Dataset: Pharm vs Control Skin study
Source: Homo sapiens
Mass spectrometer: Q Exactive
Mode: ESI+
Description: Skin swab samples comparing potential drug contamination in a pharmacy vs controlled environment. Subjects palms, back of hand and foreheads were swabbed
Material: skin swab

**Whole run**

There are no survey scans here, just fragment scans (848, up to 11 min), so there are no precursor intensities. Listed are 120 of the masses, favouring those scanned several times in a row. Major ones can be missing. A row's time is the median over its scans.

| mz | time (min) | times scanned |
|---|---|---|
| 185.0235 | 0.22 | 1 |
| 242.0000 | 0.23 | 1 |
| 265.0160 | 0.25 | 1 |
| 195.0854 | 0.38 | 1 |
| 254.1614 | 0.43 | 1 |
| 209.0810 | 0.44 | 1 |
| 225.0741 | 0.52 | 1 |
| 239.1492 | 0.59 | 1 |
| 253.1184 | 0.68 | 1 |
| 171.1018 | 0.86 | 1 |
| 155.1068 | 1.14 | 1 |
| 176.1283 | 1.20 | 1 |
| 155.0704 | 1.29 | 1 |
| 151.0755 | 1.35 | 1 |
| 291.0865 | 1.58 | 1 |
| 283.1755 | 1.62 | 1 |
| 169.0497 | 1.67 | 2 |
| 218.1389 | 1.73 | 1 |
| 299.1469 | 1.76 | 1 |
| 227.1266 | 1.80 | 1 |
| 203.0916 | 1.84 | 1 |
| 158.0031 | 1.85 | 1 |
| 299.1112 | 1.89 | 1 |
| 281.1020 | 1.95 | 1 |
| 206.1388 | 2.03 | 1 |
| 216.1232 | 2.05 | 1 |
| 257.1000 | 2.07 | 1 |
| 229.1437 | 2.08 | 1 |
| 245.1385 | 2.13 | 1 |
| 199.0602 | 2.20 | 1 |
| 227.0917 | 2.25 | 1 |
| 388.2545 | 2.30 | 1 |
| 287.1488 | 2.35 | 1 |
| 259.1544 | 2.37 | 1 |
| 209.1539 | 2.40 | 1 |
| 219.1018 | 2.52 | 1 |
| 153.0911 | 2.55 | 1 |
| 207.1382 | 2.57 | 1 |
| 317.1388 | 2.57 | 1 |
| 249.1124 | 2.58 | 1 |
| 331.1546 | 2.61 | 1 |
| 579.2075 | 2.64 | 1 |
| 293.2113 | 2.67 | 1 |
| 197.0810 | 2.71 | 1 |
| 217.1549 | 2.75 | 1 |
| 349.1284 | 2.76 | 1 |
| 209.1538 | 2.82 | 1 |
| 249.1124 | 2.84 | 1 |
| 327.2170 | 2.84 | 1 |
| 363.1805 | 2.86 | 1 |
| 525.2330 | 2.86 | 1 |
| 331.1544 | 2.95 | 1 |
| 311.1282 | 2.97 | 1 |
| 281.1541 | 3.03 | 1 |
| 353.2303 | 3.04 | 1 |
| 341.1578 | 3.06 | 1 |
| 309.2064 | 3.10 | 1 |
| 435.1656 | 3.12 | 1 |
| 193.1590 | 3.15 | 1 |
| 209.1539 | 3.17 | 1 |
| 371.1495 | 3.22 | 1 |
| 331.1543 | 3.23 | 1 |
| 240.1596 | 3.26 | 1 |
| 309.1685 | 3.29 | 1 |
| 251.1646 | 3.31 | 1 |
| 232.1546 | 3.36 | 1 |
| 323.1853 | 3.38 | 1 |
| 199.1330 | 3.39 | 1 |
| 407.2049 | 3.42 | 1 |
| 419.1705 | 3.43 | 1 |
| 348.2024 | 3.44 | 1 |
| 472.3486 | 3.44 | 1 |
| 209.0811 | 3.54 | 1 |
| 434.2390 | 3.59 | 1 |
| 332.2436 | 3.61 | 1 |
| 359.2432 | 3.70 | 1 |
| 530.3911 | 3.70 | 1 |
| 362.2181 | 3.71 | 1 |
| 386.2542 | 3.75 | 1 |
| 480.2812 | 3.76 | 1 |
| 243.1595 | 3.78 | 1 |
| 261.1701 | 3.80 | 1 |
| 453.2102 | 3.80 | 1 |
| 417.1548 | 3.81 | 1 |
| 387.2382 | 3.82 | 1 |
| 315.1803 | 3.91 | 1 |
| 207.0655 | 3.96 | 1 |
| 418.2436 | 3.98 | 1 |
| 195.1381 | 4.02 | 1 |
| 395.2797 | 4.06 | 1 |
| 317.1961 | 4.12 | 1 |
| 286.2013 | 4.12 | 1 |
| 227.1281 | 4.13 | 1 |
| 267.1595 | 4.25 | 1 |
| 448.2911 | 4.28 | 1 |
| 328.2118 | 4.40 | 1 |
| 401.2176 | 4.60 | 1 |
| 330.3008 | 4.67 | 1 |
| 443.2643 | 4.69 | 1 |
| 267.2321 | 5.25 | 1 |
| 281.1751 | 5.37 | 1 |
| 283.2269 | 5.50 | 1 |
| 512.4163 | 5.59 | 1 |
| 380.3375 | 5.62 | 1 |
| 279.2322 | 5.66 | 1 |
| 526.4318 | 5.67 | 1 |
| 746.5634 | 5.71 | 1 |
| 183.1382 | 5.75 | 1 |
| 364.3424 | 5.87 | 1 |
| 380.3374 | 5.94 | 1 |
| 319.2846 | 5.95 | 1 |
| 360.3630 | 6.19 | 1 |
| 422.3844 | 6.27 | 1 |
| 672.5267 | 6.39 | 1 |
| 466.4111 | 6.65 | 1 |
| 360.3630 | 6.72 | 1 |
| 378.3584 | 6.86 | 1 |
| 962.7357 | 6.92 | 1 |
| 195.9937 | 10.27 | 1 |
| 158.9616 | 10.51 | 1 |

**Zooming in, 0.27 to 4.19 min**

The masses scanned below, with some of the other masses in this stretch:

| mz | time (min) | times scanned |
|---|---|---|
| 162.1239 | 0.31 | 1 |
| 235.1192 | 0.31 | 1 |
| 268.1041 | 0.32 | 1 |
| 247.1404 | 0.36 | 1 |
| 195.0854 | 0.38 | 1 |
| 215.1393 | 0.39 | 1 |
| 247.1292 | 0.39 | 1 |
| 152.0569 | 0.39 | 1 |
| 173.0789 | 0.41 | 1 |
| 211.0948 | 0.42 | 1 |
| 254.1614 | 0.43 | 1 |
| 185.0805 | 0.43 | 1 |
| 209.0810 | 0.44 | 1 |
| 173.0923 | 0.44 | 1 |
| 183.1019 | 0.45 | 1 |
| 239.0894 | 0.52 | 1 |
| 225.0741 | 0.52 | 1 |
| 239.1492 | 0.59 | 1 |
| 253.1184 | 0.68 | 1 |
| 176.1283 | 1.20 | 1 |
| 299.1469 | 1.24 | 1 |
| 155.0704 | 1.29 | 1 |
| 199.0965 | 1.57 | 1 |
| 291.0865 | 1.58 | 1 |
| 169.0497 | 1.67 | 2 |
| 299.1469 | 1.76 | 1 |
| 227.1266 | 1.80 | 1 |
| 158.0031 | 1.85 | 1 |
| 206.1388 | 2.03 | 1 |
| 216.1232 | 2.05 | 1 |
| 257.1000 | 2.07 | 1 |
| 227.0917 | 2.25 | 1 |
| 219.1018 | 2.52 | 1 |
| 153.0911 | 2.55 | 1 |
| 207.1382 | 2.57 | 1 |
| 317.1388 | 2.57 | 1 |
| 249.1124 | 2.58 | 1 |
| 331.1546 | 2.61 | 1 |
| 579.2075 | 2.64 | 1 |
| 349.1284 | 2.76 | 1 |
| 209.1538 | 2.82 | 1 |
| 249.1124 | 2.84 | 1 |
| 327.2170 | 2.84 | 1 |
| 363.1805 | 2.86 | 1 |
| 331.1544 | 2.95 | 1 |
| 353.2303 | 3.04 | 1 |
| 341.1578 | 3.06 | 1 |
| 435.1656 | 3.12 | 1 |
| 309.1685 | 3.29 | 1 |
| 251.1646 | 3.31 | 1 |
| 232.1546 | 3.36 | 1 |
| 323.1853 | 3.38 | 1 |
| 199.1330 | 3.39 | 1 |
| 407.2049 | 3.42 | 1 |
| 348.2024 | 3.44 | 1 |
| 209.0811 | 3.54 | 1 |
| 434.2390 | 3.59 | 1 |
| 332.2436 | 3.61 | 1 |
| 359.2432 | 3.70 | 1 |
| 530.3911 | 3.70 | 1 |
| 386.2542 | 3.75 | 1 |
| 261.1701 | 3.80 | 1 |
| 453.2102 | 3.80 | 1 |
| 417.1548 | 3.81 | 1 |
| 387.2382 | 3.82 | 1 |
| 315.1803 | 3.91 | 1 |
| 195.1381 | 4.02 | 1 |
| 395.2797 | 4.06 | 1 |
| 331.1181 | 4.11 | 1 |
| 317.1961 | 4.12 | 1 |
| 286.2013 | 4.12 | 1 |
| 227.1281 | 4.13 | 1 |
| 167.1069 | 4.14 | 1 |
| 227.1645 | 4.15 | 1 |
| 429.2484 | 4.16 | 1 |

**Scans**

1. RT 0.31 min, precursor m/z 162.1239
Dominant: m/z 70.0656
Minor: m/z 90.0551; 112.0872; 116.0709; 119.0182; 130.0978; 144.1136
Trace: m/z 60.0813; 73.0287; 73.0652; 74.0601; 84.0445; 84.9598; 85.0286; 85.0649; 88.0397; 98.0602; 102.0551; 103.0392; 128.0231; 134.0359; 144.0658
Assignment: Likely formula C6H15N3O2 ([M+H]+, ion C6H16N3O2+).
Assigned peaks:
  m/z 70.0656 C4H8N+ (C2H8N2O2 lost)
  m/z 85.0649 C5H9O+ (CH7N3O lost)
  m/z 90.0551 C3H8NO2+ (C3H8N2 lost)
  m/z 98.0602 C5H8NO+
  m/z 112.0872 C5H10N3+
  m/z 116.0709 C5H10NO2+ (CH6N2 lost)
  m/z 130.0978 C5H12N3O+ (CH4O lost)
  m/z 144.1136 C6H14N3O+ (H2O lost)

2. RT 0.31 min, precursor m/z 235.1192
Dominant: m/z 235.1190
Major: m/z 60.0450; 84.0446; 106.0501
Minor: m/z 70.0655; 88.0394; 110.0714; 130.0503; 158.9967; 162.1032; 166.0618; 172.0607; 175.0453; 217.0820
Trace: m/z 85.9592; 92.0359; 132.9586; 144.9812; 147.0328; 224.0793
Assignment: Ion formula C11H15N4O2+; adduct and structure open. Likely class: Carboxylic acids and derivatives.
Assigned peaks:
  m/z 60.0450 C2H6NO+
  m/z 70.0655 C4H8N+
  m/z 84.0446 C4H6NO+
  m/z 88.0394 C3H6NO2+
  m/z 110.0714 C5H8N3+
  m/z 162.1032 C9H12N3+ (C2H3NO2 lost)
  m/z 166.0618 C7H8N3O2+ (C4H7N lost)
  m/z 235.1190 C11H15N4O2+ precursor

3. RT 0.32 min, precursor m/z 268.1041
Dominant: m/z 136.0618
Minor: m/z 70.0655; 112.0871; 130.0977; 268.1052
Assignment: [M+H]+ of C10H13N5O4; a weak lead is Adenosine, Nc1ncnc2c1ncn2C1OC(CO)C(O)C1O or something close to it.
Possible structures for C10H13N5O4 [M+H]+ (probability):
  0.17 Adenosine, Nc1ncnc2c1ncn2C1OC(CO)C(O)C1O
  0.83 not listed
Assigned peaks:
  m/z 70.0655 C4H8N+
  m/z 112.0871 C5H10N3+
  m/z 136.0618 C5H6N5+
  m/z 268.1052 C10H14N5O4+ precursor

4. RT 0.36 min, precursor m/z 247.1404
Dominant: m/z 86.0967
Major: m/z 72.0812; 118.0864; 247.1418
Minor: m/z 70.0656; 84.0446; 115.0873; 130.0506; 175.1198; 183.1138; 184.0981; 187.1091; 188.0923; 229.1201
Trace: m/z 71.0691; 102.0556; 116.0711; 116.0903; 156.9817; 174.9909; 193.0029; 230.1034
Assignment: Best ion formula, uncertain: C9H19N4O4+. Likely class: Carboxylic acids and derivatives.
Assigned peaks:
  m/z 70.0656 C4H8N+
  m/z 72.0812 C4H10N+
  m/z 84.0446 C4H6NO+
  m/z 86.0967 C5H12N+
  m/z 115.0873 C5H11N2O+
  m/z 116.0711 C5H10NO2+
  m/z 118.0864 C5H12NO2+
  m/z 130.0506 C5H8NO3+
  m/z 175.1198 C6H15N4O2+ (C3H4O2 lost)
  m/z 188.0923 C8H14NO4+ (CH5N3 lost)
  m/z 247.1418 C9H19N4O4+ precursor

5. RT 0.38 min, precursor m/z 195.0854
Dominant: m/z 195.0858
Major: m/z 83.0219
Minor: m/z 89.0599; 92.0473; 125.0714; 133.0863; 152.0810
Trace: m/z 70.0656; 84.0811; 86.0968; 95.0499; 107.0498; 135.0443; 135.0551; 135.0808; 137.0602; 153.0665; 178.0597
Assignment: Likely formula C6H12N4O2 ([M+Na]+, ion C6H12N4NaO2+).
Possible structures for C6H12N4O2 [M+Na]+ (probability):
  0.16 NC(=O)NC1CCCN1C(N)=O (in silico)
  0.10 Crotonylidene diurea, CC1CC(NC(N)=O)NC(=O)N1
  0.74 not listed
Assigned peaks:
  m/z 86.0968 C5H12N+
  m/z 89.0599 C4H9O2+
  m/z 92.0473 C4H7NNa+
  m/z 125.0714 C6H9N2O+ (H3N2NaO lost)
  m/z 178.0597 C6H9N3NaO2+ (NH3 lost)
  m/z 195.0858 C6H12N4NaO2+ precursor

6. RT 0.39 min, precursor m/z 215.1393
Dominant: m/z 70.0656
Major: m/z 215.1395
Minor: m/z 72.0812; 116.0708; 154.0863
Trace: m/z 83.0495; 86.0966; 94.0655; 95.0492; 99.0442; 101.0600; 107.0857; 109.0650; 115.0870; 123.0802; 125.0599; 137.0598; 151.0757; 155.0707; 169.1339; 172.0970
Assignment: Likely formula C10H18N2O3 ([M+H]+, ion C10H19N2O3+). Likely class: Carboxylic acids and derivatives.
Possible structures for C10H18N2O3 [M+H]+ (probability):
  0.11 H-Pro-Val-OH, CC(C)C(NC(=O)C1CCCN1)C(=O)O
  0.89 not listed
Assigned peaks:
  m/z 70.0656 C4H8N+
  m/z 72.0812 C4H10N+
  m/z 116.0708 C5H10NO2+ (C5H9NO lost)
  m/z 154.0863 C8H12NO2+ (C2H7NO lost)
  m/z 215.1395 C10H19N2O3+ precursor

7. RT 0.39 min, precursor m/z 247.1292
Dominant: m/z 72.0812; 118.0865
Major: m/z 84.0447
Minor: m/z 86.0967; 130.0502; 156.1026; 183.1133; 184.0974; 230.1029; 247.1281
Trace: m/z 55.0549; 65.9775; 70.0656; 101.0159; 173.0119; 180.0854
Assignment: Likely gamma-glutamylvaline, CC(C)C(NC(=O)CCC(N)C(=O)O)C(=O)O (C10H18N2O5, [M+H]+). Likely class: Carboxylic acids and derivatives.
Possible structures for C10H18N2O5 [M+H]+ (probability):
  0.71 gamma-glutamylvaline, CC(C)C(NC(=O)CCC(N)C(=O)O)C(=O)O
  0.04 2-amino-5-[[(1S)-1-carboxybutyl]amino]-5-oxopentanoic acid, CCCC(NC(=O)CCC(N)C(=O)O)C(=O)O
  0.25 not listed
Assigned peaks:
  m/z 70.0656 C4H8N+
  m/z 72.0812 C4H10N+ valine immonium
  m/z 84.0447 C4H6NO+
  m/z 86.0967 C5H12N+
  m/z 118.0865 C5H12NO2+
  m/z 130.0502 C5H8NO3+
  m/z 156.1026 C8H14NO2+ (C2H5NO3 lost)
  m/z 183.1133 C9H15N2O2+ (CH2O2 + H2O lost)
  m/z 184.0974 C9H14NO3+ (CH5NO2 lost)
  m/z 230.1029 C10H16NO5+ (NH3 lost)
  m/z 247.1281 C10H19N2O5+ precursor

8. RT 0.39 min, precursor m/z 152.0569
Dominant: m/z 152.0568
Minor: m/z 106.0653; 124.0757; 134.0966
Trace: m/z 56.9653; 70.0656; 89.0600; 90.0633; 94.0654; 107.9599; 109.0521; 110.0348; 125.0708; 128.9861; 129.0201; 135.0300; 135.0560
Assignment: Ion formula C5H6N5O+; adduct and structure open.

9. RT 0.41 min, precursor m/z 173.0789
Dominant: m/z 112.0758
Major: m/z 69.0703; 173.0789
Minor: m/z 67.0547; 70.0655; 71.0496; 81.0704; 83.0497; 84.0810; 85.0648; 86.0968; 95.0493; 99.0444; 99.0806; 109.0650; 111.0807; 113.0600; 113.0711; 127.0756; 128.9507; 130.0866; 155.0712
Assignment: Fragments with one fitting formula: 113.0711 C5H9N2O+, 99.0444 C5H7O2+, 85.0648 C5H9O+, 70.0655 C4H8N+.

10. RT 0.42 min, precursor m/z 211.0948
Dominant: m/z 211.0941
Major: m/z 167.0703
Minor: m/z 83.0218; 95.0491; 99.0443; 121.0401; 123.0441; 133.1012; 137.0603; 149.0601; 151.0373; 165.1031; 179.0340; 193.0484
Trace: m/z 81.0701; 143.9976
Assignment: Best ion formula, uncertain: C9H16NaO4+. Another ion of the same compound would help confirm this.

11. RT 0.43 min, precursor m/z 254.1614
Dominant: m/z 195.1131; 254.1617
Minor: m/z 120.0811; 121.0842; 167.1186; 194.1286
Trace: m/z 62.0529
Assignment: [M+H]+ of C11H19N5O2; a weak lead is Verpacamide A, NC(N)=NCCCC1NC(=O)C2CCCN2C1=O or something close to it. Likely class: Carboxylic acids and derivatives.
Assigned peaks:
  m/z 120.0811 C8H10N+
  m/z 167.1186 C9H15N2O+ (C2H5N3O lost)
  m/z 194.1286 C10H16N3O+ (CH4N2O lost)
  m/z 195.1131 C10H15N2O2+ (CH5N3 lost)
  m/z 254.1617 C11H20N5O2+ precursor

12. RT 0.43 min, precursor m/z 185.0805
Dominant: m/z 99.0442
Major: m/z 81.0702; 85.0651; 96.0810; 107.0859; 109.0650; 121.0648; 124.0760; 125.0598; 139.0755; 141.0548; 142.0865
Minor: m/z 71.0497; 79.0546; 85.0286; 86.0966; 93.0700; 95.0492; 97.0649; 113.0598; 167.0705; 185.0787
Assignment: Neutral losses: H2O to 167.0705, CH2O2 to 139.0755, C2H4O2 to 125.0598, CH2O2 + H2O to 121.0648. Fragments with one fitting formula: 167.0705 C9H11O3+, 141.0548 C7H9O3+, 125.0598 C7H9O2+, 124.0760 C7H10NO+, 121.0648 C8H9O+, 113.0598 C6H9O2+, 109.0650 C7H9O+, 107.0859 C8H11+, 99.0442 C5H7O2+, 97.0649 C6H9O+, 95.0492 C6H7O+, 93.0700 C7H9+, 85.0651 C5H9O+, 85.0286 C4H5O2+, 81.0702 C6H9+, 79.0546 C6H7+, 71.0497 C4H7O+.

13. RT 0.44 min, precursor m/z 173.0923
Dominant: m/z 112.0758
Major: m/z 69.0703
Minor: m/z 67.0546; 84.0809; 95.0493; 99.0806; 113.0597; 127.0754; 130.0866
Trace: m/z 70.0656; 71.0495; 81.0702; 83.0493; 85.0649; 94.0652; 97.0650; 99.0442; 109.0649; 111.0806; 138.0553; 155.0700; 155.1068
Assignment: Likely formula C7H12N2O3 ([M+H]+, ion C7H13N2O3+).
Assigned peaks:
  m/z 67.0546 C5H7+
  m/z 69.0703 C5H9+
  m/z 81.0702 C6H9+ (CH4N2O3 lost)
  m/z 84.0809 C5H10N+ (C2H3NO3 lost)
  m/z 95.0493 C6H7O+ (CH6N2O2 lost)
  m/z 99.0806 C6H11O+ (CH2N2O2 lost)
  m/z 112.0758 C6H10NO+ (CH3NO2 lost)
  m/z 113.0597 C6H9O2+ (CH4N2O lost)
  m/z 130.0866 C6H12NO2+ (HNCO lost)

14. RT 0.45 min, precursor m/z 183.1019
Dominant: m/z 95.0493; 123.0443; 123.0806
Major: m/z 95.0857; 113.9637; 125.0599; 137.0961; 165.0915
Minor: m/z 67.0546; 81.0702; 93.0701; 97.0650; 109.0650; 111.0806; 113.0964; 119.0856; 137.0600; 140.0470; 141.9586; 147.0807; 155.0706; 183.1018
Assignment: Ion formula C10H15O3+; adduct and structure open. A better scan would help confirm this.
Assigned peaks:
  m/z 67.0546 C5H7+
  m/z 81.0702 C6H9+
  m/z 93.0701 C7H9+ (C3H6O3 lost)
  m/z 95.0493 C6H7O+ (C4H8O2 lost)
  m/z 95.0857 C7H11+ (C3H4O3 lost)
  m/z 97.0650 C6H9O+ (C4H6O2 lost)
  m/z 109.0650 C7H9O+ (C3H6O2 lost)
  m/z 111.0806 C7H11O+ (C3H4O2 lost)
  m/z 113.0964 C7H13O+ (C3H2O2 lost)
  m/z 119.0856 C9H11+ (CH2O2 + H2O lost)
  m/z 123.0443 C7H7O2+ (C3H8O lost)
  m/z 123.0806 C8H11O+ (C2H4O2 lost)
  m/z 125.0599 C7H9O2+ (C3H6O lost)
  m/z 137.0600 C8H9O2+ (C2H6O lost)
  m/z 137.0961 C9H13O+ (CH2O2 lost)
  m/z 140.0470 C7H8O3+•
  m/z 147.0807 C10H11O+ (2 H2O lost)
  m/z 155.0706 C8H11O3+ (C2H4 lost)
  m/z 165.0915 C10H13O2+ (H2O lost)
  m/z 183.1018 C10H15O3+ precursor

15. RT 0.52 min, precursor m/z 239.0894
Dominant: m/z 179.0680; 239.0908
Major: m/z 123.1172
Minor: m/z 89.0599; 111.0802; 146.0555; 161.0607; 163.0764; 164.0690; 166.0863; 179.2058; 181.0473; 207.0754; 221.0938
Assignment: Likely formula C10H16O5 ([M+Na]+, ion C10H16NaO5+).
Assigned peaks:
  m/z 89.0599 C4H9O2+
  m/z 111.0802 C7H11O+
  m/z 161.0607 C10H9O2+
  m/z 163.0764 C10H11O2+
  m/z 179.0680 C8H12NaO3+ (C2H4O2 lost)
  m/z 181.0473 C7H10NaO4+ (C3H6O lost)
  m/z 239.0908 C10H16NaO5+ precursor

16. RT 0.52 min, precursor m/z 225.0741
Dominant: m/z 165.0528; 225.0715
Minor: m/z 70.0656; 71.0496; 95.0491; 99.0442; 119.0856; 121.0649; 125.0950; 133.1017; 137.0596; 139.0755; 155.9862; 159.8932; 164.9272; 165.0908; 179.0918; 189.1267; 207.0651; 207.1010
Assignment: Best ion formula, uncertain: C9H14NaO5+. Another ion of the same compound would help confirm this.
Assigned peaks:
  m/z 71.0496 C4H7O+
  m/z 95.0491 C6H7O+
  m/z 99.0442 C5H7O2+
  m/z 121.0649 C8H9O+
  m/z 137.0596 C8H9O2+
  m/z 139.0755 C8H11O2+ (CH3NaO3 lost)
  m/z 165.0528 C7H10NaO3+ (C2H4O2 lost)
  m/z 225.0715 C9H14NaO5+ precursor

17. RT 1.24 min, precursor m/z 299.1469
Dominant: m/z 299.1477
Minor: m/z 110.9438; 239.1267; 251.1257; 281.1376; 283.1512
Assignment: Ion formula C13H24NaO6+; adduct and structure open.

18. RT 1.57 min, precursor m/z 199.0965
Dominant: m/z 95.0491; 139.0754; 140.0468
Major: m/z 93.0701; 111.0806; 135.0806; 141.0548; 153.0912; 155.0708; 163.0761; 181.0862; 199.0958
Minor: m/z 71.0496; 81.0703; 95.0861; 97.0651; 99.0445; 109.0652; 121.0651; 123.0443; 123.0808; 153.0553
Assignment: Likely formula C10H14O4 ([M+H]+, ion C10H15O4+). A better scan would help confirm this.
Assigned peaks:
  m/z 71.0496 C4H7O+
  m/z 81.0703 C6H9+
  m/z 93.0701 C7H9+
  m/z 95.0491 C6H7O+
  m/z 95.0861 C7H11+
  m/z 97.0651 C6H9O+
  m/z 99.0445 C5H7O2+
  m/z 109.0652 C7H9O+ (C3H6O3 lost)
  m/z 111.0806 C7H11O+ (C3H4O3 lost)
  m/z 121.0651 C8H9O+ (C2H6O3 lost)
  m/z 123.0443 C7H7O2+ (C3H8O2 lost)
  m/z 123.0808 C8H11O+ (C2H4O3 lost)
  m/z 135.0806 C9H11O+ (CH2O2 + H2O lost)
  m/z 139.0754 C8H11O2+ (C2H4O2 lost)
  m/z 140.0468 C7H8O3+•
  m/z 141.0548 C7H9O3+ (C3H6O lost)
  m/z 153.0553 C8H9O3+ (C2H6O lost)
  m/z 153.0912 C9H13O2+ (CH2O2 lost)
  m/z 155.0708 C8H11O3+ (C2H4O lost)
  m/z 163.0761 C10H11O2+ (2 H2O lost)
  m/z 181.0862 C10H13O3+ (H2O lost)
  m/z 199.0958 C10H15O4+ precursor

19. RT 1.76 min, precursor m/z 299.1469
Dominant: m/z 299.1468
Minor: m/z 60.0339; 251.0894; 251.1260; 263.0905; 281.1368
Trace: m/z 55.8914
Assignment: Best ion formula, uncertain: C13H24NaO6+.
Assigned peaks:
  m/z 251.1260 C12H20NaO4+ (CH4O2 lost)
  m/z 281.1368 C13H22NaO5+ (H2O lost)
  m/z 299.1468 C13H24NaO6+ precursor

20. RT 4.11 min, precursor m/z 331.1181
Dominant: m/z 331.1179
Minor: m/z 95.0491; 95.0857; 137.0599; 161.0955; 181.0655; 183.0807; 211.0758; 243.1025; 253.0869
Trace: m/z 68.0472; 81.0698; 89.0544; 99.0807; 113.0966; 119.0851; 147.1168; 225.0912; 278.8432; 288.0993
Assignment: Best ion formula, uncertain: C18H19O6+.
Possible structures for C18H18O6 [M+H]+ (probability):
  0.09 COc1c2c(c(C=O)c3c(COC(C)=O)coc13)C(C)C(O)C=C2
  0.06 COC(=O)C12C(=O)CCC1C=C1C(=O)OC3CC(C)=CC(=O)C2C13
  0.85 not listed
Assigned peaks:
  m/z 81.0698 C6H9+
  m/z 95.0491 C6H7O+
  m/z 95.0857 C7H11+
  m/z 99.0807 C6H11O+
  m/z 113.0966 C7H13O+
  m/z 119.0851 C9H11+
  m/z 137.0599 C8H9O2+
  m/z 147.1168 C11H15+
  m/z 161.0955 C11H13O+
  m/z 181.0655 C13H9O+
  m/z 183.0807 C13H11O+
  m/z 211.0758 C14H11O2+
  m/z 225.0912 C15H13O2+
  m/z 243.1025 C15H15O3+ (C3H4O3 lost)
  m/z 253.0869 C16H13O3+ (C2H6O3 lost)
  m/z 288.0993 C16H16O5+•
  m/z 331.1179 C18H19O6+ precursor

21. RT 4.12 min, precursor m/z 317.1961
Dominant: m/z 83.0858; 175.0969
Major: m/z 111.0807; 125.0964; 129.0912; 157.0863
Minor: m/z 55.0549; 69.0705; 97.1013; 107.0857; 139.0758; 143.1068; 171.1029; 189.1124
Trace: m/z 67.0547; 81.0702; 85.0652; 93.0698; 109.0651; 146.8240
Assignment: Likely formula C16H28O6 ([M+H]+, ion C16H29O6+).
Possible structures for C16H28O6 [M+H]+ (probability):
  0.14 O=C(O)CCCCCCCOC(=O)CCCCCCC(=O)O (in silico)
  0.04 CCC(CCCC(=O)O)COC(=O)CCCCCCC(=O)O (in silico)
  0.82 not listed
Assigned peaks:
  m/z 55.0549 C4H7+
  m/z 69.0705 C5H9+
  m/z 81.0702 C6H9+
  m/z 83.0858 C6H11+
  m/z 97.1013 C7H13+
  m/z 107.0857 C8H11+
  m/z 109.0651 C7H9O+
  m/z 111.0807 C7H11O+
  m/z 125.0964 C8H13O+
  m/z 129.0912 C7H13O2+
  m/z 139.0758 C8H11O2+
  m/z 143.1068 C8H15O2+
  m/z 157.0863 C8H13O3+
  m/z 175.0969 C8H15O4+
  m/z 189.1124 C9H17O4+

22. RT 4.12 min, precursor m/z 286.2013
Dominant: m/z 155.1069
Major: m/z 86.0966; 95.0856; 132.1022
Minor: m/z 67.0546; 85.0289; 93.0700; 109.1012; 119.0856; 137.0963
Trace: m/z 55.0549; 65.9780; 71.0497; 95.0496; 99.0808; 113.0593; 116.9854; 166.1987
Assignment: Ion formula C15H28NO4+; adduct and structure open. Likely class: Carboxylic acids and derivatives.
Assigned peaks:
  m/z 55.0549 C4H7+
  m/z 67.0546 C5H7+
  m/z 85.0289 C4H5O2+
  m/z 86.0966 C5H12N+
  m/z 93.0700 C7H9+
  m/z 95.0856 C7H11+
  m/z 109.1012 C8H13+
  m/z 119.0856 C9H11+
  m/z 132.1022 C6H14NO2+
  m/z 137.0963 C9H13O+
  m/z 155.1069 C9H15O2+

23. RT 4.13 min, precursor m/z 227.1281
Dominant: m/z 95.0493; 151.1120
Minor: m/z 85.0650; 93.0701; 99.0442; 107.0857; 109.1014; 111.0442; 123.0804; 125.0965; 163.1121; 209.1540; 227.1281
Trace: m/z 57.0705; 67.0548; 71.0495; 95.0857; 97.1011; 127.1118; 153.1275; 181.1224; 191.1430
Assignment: Ion formula C12H19O4+; adduct and structure open.
Assigned peaks:
  m/z 57.0705 C4H9+
  m/z 67.0548 C5H7+
  m/z 71.0495 C4H7O+
  m/z 85.0650 C5H9O+
  m/z 93.0701 C7H9+
  m/z 95.0493 C6H7O+
  m/z 95.0857 C7H11+
  m/z 97.1011 C7H13+
  m/z 99.0442 C5H7O2+
  m/z 107.0857 C8H11+
  m/z 109.1014 C8H13+
  m/z 111.0442 C6H7O2+
  m/z 123.0804 C8H11O+
  m/z 125.0965 C8H13O+
  m/z 151.1120 C10H15O+ (C2H4O3 lost)
  m/z 153.1275 C10H17O+ (C2H2O3 lost)
  m/z 163.1121 C11H15O+ (CH2O2 + H2O lost)
  m/z 181.1224 C11H17O2+ (CH2O2 lost)
  m/z 227.1281 C12H19O4+ precursor

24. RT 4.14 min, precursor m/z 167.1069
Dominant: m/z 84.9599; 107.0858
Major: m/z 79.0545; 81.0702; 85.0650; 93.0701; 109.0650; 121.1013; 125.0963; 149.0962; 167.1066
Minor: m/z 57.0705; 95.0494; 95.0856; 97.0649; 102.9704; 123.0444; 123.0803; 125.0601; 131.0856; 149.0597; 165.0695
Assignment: Ion formula C10H15O2+; adduct and structure open.
Assigned peaks:
  m/z 57.0705 C4H9+
  m/z 79.0545 C6H7+ (C4H8O2 lost)
  m/z 81.0702 C6H9+ (C4H6O2 lost)
  m/z 85.0650 C5H9O+ (C5H6O lost)
  m/z 93.0701 C7H9+ (C3H6O2 lost)
  m/z 95.0494 C6H7O+ (C4H8O lost)
  m/z 95.0856 C7H11+ (C3H4O2 lost)
  m/z 97.0649 C6H9O+ (C4H6O lost)
  m/z 107.0858 C8H11+ (C2H4O2 lost)
  m/z 109.0650 C7H9O+ (C3H6O lost)
  m/z 121.1013 C9H13+ (CH2O2 lost)
  m/z 123.0444 C7H7O2+ (C3H8 lost)
  m/z 123.0803 C8H11O+ (C2H4O lost)
  m/z 125.0601 C7H9O2+ (C3H6 lost)
  m/z 125.0963 C8H13O+ (C2H2O lost)
  m/z 131.0856 C10H11+ (2 H2O lost)
  m/z 149.0962 C10H13O+ (H2O lost)
  m/z 167.1066 C10H15O2+ precursor

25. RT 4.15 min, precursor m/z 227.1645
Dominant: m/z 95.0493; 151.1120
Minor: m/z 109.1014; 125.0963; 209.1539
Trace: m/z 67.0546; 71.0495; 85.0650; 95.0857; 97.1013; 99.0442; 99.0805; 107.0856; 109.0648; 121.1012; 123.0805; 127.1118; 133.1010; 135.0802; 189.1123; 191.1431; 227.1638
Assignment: Ion formula C13H23O3+; adduct and structure open.
Assigned peaks:
  m/z 95.0493 C6H7O+
  m/z 109.1014 C8H13+
  m/z 125.0963 C8H13O+
  m/z 151.1120 C10H15O+ (C3H8O2 lost)
  m/z 209.1539 C13H21O2+ (H2O lost)
  m/z 227.1638 C13H23O3+ precursor

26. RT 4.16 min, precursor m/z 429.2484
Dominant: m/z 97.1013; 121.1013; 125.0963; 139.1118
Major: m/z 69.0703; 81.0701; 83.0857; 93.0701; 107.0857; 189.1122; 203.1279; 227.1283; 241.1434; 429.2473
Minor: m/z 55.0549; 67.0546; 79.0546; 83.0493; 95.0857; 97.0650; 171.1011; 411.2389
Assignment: Ion formula C22H37O8+; adduct and structure open.
Assigned peaks:
  m/z 55.0549 C4H7+
  m/z 67.0546 C5H7+
  m/z 69.0703 C5H9+
  m/z 79.0546 C6H7+
  m/z 81.0701 C6H9+
  m/z 83.0493 C5H7O+
  m/z 83.0857 C6H11+
  m/z 93.0701 C7H9+
  m/z 95.0857 C7H11+
  m/z 97.0650 C6H9O+
  m/z 97.1013 C7H13+
  m/z 107.0857 C8H11+
  m/z 121.1013 C9H13+
  m/z 125.0963 C8H13O+
  m/z 139.1118 C9H15O+
  m/z 171.1011 C9H15O3+
  m/z 189.1122 C9H17O4+
  m/z 203.1279 C10H19O4+
  m/z 227.1283 C12H19O4+
  m/z 241.1434 C13H21O4+
  m/z 411.2389 C22H35O7+ (H2O lost)
  m/z 429.2473 C22H37O8+ precursor

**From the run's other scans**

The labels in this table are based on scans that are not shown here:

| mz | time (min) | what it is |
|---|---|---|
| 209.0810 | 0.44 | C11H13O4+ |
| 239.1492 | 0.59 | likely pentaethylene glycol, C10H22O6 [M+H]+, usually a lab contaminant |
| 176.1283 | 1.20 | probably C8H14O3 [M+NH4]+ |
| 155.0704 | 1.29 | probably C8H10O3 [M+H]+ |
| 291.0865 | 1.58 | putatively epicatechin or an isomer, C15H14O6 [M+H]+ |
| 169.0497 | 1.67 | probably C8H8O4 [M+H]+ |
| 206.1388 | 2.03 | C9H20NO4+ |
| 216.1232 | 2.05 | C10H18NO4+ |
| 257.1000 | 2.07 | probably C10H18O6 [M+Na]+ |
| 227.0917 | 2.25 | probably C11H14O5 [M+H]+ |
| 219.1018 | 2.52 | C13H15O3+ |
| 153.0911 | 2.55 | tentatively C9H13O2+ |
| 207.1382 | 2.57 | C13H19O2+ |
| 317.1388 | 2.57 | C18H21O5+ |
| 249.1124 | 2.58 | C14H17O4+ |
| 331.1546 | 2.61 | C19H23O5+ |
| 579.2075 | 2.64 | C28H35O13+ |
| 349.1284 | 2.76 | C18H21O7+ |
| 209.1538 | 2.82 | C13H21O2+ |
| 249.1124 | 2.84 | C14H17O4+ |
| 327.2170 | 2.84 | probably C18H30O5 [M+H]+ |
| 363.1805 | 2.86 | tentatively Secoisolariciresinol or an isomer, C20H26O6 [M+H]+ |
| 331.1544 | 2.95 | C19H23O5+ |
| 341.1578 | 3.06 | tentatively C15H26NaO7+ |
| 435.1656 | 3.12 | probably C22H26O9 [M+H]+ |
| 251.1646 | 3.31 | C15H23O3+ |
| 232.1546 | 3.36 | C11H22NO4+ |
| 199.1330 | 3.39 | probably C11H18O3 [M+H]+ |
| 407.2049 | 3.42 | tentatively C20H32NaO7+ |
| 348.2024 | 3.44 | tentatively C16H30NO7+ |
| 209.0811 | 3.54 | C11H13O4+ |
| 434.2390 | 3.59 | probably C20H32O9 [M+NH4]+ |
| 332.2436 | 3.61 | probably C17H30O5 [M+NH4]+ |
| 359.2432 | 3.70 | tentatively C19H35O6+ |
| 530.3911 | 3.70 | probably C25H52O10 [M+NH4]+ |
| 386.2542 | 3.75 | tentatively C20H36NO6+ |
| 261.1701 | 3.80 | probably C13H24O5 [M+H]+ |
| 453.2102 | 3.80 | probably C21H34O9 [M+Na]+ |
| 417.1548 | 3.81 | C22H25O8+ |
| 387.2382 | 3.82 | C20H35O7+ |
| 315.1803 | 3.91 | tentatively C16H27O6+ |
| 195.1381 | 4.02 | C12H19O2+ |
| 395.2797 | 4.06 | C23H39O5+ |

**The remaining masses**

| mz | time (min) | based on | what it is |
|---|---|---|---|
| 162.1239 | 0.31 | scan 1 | probably C6H15N3O2 [M+H]+ |
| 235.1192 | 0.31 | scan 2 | C11H15N4O2+ |
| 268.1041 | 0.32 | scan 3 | tentatively Adenosine or an isomer, C10H13N5O4 [M+H]+ |
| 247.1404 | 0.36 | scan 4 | tentatively C9H19N4O4+ |
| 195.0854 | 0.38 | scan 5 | probably C6H12N4O2 [M+Na]+ |
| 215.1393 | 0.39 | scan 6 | probably C10H18N2O3 [M+H]+ |
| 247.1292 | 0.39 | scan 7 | likely gamma-glutamylvaline, C10H18N2O5 [M+H]+ |
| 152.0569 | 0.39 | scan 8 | probably C5H6N5O+ |
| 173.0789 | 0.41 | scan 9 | no label |
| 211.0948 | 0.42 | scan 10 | tentatively C9H16NaO4+ |
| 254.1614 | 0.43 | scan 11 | tentatively Verpacamide A or an isomer, C11H19N5O2 [M+H]+ |
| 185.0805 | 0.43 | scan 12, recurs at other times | no label (perhaps background, or a peak's tail) |
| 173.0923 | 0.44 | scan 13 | probably C7H12N2O3 [M+H]+ |
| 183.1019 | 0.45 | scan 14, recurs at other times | probably C10H15O3+ (perhaps background, or a peak's tail) |
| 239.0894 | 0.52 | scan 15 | probably C10H16O5 [M+Na]+ |
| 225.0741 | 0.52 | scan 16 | tentatively C9H14NaO5+ |
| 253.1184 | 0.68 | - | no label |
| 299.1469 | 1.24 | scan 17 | probably C13H24NaO6+ |
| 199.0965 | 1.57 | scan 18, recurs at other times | probably C10H14O4 [M+H]+ (perhaps background, or a peak's tail) |
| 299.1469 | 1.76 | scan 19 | tentatively C13H24NaO6+ |
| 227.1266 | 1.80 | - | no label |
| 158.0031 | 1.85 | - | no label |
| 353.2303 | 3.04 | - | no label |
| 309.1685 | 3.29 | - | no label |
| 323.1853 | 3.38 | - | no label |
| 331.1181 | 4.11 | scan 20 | tentatively C18H19O6+ |
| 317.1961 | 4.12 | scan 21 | probably C16H28O6 [M+H]+ |
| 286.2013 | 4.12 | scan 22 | C15H28NO4+ |
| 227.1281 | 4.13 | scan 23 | C12H19O4+ |
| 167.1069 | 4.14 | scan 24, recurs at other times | C10H15O2+ (perhaps background, or a peak's tail) |
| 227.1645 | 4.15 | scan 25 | C13H23O3+ |
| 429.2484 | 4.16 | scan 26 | C22H37O8+ |